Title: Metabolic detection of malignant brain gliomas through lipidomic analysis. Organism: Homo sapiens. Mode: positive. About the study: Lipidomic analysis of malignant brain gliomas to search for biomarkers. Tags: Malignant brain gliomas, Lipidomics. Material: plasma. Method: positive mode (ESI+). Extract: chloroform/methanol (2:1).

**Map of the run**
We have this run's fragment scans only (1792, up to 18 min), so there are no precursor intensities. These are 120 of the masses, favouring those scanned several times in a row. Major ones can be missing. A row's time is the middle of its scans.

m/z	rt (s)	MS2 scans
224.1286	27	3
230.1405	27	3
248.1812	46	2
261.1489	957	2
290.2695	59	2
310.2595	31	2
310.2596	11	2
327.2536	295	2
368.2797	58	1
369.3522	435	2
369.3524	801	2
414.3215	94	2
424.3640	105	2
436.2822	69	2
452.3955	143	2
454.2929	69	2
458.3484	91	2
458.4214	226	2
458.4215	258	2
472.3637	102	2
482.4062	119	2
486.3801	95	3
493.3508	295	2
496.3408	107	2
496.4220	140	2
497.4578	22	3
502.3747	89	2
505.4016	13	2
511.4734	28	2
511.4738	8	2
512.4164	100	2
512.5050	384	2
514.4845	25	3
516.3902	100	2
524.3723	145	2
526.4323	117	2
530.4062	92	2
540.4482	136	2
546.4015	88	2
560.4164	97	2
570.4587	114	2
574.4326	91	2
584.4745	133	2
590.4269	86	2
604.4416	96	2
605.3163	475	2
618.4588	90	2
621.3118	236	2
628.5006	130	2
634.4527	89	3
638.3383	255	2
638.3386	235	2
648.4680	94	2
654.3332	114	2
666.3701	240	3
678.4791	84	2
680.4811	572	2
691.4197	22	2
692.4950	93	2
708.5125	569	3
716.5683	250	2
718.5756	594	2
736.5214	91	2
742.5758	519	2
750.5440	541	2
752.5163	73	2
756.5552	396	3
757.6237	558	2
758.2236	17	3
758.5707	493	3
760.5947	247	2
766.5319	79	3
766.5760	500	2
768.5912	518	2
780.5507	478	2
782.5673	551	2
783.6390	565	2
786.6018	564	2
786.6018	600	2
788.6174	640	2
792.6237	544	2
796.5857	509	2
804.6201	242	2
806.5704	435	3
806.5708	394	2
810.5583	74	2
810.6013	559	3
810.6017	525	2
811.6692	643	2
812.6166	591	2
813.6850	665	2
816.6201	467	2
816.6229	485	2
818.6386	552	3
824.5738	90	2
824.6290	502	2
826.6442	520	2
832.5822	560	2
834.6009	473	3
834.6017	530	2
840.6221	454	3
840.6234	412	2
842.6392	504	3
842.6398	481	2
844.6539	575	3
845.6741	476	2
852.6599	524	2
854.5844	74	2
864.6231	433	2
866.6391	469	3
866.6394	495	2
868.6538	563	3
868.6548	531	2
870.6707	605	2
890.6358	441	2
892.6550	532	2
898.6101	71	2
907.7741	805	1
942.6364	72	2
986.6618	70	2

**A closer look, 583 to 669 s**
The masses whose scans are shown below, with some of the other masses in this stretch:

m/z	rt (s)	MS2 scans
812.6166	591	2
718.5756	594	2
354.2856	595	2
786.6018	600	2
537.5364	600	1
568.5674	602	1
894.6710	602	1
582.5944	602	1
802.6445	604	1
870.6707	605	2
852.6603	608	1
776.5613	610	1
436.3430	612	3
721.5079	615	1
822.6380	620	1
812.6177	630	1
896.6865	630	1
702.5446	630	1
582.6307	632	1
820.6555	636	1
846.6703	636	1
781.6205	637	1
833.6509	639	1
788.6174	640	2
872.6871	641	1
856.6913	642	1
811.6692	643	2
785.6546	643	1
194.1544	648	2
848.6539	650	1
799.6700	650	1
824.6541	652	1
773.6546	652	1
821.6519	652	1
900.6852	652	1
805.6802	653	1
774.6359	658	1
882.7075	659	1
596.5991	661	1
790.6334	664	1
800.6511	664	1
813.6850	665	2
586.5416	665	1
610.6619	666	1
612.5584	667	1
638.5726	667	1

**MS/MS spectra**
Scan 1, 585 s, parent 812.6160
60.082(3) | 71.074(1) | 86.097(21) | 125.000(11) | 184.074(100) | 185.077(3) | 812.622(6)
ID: Peaks explained: 184.074 C5H15NO4P+, 125.000 C2H6O4P+, 86.097 C5H12N+. PC 38:3, C46H86NO8P, [M+H]+; phosphatidylcholine by its class-specific fragments. Sum composition; the individual chains are not resolved.

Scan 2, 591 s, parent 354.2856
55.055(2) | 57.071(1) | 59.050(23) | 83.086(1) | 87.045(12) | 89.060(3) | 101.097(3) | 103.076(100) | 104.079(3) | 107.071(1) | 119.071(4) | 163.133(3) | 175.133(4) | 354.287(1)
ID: Assigned ions: 103.076 C5H11O2+, 87.045 C4H7O2+, 59.050 C3H7O+. Likely formula C17H36O6 ([M+NH4]+, ion C17H40NO6+). Likely class: Organooxygen compounds.
Candidates for C17H36O6 [M+NH4]+, with the chance of each: 42% CCCCOCCOCCOCOCCOCCOCCCC; 58% none of these

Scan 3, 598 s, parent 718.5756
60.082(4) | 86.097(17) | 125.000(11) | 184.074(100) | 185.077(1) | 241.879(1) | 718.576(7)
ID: Peaks explained: 184.074 C5H15NO4P+, 125.000 C2H6O4P+, 86.097 C5H12N+. ether phosphatidylcholine; PC O-32:1; C40H80NO7P; [M+H]+. Only the total of carbons and double bonds is known.

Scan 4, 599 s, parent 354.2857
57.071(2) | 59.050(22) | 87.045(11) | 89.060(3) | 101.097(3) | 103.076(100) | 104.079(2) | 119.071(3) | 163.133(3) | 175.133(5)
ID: Peaks explained: 175.133 C9H19O3+, 103.076 C5H11O2+, 87.045 C4H7O2+, 59.050 C3H7O+. Likely formula C17H36O6 ([M+NH4]+, ion C17H40NO6+). Likely class: Organooxygen compounds.
Candidates for C17H36O6 [M+NH4]+, with the chance of each: 42% CCCCOCCOCCOCOCCOCCOCCCC; 58% none of these

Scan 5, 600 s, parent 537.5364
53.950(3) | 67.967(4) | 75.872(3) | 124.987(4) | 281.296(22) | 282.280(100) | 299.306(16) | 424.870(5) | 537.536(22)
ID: The ion is C34H69N2O2+.

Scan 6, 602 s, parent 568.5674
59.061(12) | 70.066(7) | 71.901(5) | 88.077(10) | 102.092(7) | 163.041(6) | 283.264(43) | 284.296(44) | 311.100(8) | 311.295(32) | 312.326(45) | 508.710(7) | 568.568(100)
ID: Assigned product ions: 284.296 C18H38NO+, 283.264 C18H35O2+. The ion is C36H74NO3+. Likely class: Fatty Acyls.

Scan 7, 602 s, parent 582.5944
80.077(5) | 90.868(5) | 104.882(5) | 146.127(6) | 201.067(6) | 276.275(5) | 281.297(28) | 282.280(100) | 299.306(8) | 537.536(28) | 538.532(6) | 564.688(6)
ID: Assigned product ions: 299.306 C18H39N2O+, 282.280 C18H36NO+, 281.297 C18H37N2+. [M+NH4]+ of C36H72N2O2; a weak lead is N-[2-(hexadecanoylamino)ethyl]octadecanamide, CCCCCCCCCCCCCCCCCC(=O)NCCNC(=O)CCCCCCCCCCCCCCC or something close to it.

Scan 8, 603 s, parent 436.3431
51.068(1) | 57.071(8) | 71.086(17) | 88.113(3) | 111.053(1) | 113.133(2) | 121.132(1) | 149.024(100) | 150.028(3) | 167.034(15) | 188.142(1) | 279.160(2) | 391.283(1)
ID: Peaks explained: 167.034 C8H7O4+, 149.024 C8H5O3+, 71.086 C5H11+, 57.071 C4H9+. Likely formula C26H42O4 ([M+NH4]+, ion C26H46NO4+). Likely class: Benzene and substituted derivatives.

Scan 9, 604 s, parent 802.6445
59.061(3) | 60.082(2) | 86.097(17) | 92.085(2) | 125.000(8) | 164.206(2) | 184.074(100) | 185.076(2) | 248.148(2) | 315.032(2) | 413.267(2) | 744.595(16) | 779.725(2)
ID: Fragment formulas: 744.595 C42H83NO7P+, 184.074 C5H15NO4P+, 125.000 C2H6O4P+, 86.097 C5H12N+. A weak lead: SM 39:3;O3, C44H85N2O7P, [M+NH4]+.

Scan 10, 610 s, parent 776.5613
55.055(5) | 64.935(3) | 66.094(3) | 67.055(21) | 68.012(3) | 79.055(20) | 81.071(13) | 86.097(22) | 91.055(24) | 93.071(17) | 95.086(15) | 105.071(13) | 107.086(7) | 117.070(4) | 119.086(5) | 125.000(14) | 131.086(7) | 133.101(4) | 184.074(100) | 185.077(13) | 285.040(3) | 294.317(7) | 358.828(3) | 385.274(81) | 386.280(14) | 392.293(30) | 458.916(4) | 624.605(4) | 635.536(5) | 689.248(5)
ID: Assigned product ions: 392.293 C20H43NO4P+, 385.274 C18H42O6P+, 184.074 C5H15NO4P+. Ion formula probably C45H79NO7P+. Likely class: Glycerophospholipids.

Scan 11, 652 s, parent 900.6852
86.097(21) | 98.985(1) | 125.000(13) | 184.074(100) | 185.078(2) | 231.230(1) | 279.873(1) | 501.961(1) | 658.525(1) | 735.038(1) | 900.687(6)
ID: Peaks explained: 184.074 C5H15NO4P+, 125.000 C2H6O4P+, 86.097 C5H12N+. The ion is C54H95NO7P+.

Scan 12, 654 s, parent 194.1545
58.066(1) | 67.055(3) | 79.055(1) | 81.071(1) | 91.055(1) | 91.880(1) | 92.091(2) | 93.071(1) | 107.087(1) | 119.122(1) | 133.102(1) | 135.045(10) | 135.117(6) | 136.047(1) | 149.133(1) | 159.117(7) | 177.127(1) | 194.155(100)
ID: Fragments: 177.127 C12H17O+, 159.117 C12H15+, 135.117 C10H15+, 81.071 C6H9+, 67.055 C5H7+, 58.066 C3H8N+. Likely formula C12H19NO ([M+H]+, ion C12H20NO+).

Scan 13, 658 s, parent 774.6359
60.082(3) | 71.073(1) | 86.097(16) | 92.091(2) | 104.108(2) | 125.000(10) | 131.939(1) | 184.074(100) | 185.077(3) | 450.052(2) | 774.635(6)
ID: Assigned product ions: 184.074 C5H15NO4P+, 125.000 C2H6O4P+, 86.097 C5H12N+. Lipid: PC O-36:1 (C44H88NO7P, [M+H]+). Sum composition; the individual chains are not resolved.

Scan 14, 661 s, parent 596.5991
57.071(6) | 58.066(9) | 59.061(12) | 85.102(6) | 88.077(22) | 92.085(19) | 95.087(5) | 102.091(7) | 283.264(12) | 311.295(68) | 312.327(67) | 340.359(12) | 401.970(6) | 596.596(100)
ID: Ranked ion formulas (unconfirmed): C38H78NO3+, score 0.86. The first would be C38H77NO3 as [M+H]+. Assuming C38H78NO3+: fragment formulas: 340.359 C22H46NO+, 312.327 C20H42NO+, 311.295 C20H39O2+, 283.264 C18H35O2+, 88.077 C4H10NO+, 58.066 C3H8N+.

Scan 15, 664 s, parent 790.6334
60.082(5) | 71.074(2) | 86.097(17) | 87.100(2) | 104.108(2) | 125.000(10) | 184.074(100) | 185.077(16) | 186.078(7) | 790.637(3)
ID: Fragments: 184.074 C5H15NO4P+, 125.000 C2H6O4P+, 86.097 C5H12N+. phosphatidylcholine; PC 36:0; C44H88NO8P; [M+H]+. Only the total of carbons and double bonds is known.

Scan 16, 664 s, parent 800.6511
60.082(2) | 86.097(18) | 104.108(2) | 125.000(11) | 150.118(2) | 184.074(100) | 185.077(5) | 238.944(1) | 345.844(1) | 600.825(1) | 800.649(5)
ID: Assigned product ions: 184.074 C5H15NO4P+, 86.097 C5H12N+. Lipid: PC O-38:2 (C46H90NO7P, [M+H]+).

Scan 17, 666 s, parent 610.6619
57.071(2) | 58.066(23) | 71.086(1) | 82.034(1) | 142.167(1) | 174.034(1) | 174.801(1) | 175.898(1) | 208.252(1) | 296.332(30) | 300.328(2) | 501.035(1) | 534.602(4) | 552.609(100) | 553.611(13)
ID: Ranked ion formulas (unconfirmed): C39H84N3O+, score 0.20.

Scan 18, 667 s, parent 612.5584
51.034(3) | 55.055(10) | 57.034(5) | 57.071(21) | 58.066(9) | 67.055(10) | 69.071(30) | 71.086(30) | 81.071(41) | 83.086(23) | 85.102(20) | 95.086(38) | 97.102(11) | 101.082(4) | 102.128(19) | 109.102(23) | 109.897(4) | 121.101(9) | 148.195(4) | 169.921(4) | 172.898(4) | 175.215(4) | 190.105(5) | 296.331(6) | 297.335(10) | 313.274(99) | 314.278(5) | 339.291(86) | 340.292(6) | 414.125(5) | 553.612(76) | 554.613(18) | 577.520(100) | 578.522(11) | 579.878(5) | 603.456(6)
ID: The ion is C37H74NO5+.

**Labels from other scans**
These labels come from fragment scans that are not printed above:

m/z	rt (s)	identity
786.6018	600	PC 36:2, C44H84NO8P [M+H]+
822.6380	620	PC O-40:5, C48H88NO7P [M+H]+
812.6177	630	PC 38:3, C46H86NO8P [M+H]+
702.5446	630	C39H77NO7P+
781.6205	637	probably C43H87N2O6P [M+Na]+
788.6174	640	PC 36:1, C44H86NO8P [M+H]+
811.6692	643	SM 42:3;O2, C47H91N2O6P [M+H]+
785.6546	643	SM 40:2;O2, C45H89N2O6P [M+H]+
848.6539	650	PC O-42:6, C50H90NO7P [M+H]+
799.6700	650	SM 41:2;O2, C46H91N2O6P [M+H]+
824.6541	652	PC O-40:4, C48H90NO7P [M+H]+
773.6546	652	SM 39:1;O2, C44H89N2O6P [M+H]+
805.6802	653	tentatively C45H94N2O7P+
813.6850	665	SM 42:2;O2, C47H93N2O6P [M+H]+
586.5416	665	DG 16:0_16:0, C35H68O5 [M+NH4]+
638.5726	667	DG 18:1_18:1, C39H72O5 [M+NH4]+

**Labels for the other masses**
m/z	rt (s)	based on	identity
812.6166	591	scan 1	PC 38:3, C46H86NO8P [M+H]+
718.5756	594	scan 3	PC O-32:1, C40H80NO7P [M+H]+
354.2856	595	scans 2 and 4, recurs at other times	probably C17H36O6 [M+NH4]+ (perhaps background, or a peak's tail)
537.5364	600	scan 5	probably C34H69N2O2+
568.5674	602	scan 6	C36H74NO3+
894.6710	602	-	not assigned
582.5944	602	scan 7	tentatively N-[2-(hexadecanoylamino)ethyl]octadecanamide or an isomer, C36H72N2O2 [M+NH4]+, usually a lab contaminant
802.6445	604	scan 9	tentatively SM 39:3;O3, C44H85N2O7P [M+NH4]+
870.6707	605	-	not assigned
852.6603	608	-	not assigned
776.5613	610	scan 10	tentatively C45H79NO7P+
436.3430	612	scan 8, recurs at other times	probably C26H42O4 [M+NH4]+ (perhaps background, or a peak's tail)
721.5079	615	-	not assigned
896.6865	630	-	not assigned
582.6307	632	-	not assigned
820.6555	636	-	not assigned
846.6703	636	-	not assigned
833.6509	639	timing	probably [M+Na]+ of the molecule that gives 811.6692 (SM 42:3;O2)
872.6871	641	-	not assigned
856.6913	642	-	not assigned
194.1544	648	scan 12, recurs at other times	probably C12H19NO [M+H]+ (perhaps background, or a peak's tail)
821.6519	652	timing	probably [M+Na]+ of the molecule that gives 799.6700 (SM 41:2;O2)
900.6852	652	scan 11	C54H95NO7P+
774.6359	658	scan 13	PC O-36:1, C44H88NO7P [M+H]+
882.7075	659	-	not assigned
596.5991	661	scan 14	not assigned
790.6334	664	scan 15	PC 36:0, C44H88NO8P [M+H]+
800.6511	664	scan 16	PC O-38:2, C46H90NO7P [M+H]+
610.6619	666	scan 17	not assigned
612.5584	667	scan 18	C37H74NO5+

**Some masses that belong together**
- At 643 s, 2 masses probably come from one molecule, SM 42:3;O2 (C47H91N2O6P): 811.6692 [M+H]+ and 833.6509 [M+Na]+.
- At 650 s, 2 masses probably come from one molecule, SM 41:2;O2 (C46H91N2O6P): 799.6700 [M+H]+ and 821.6519 [M+Na]+.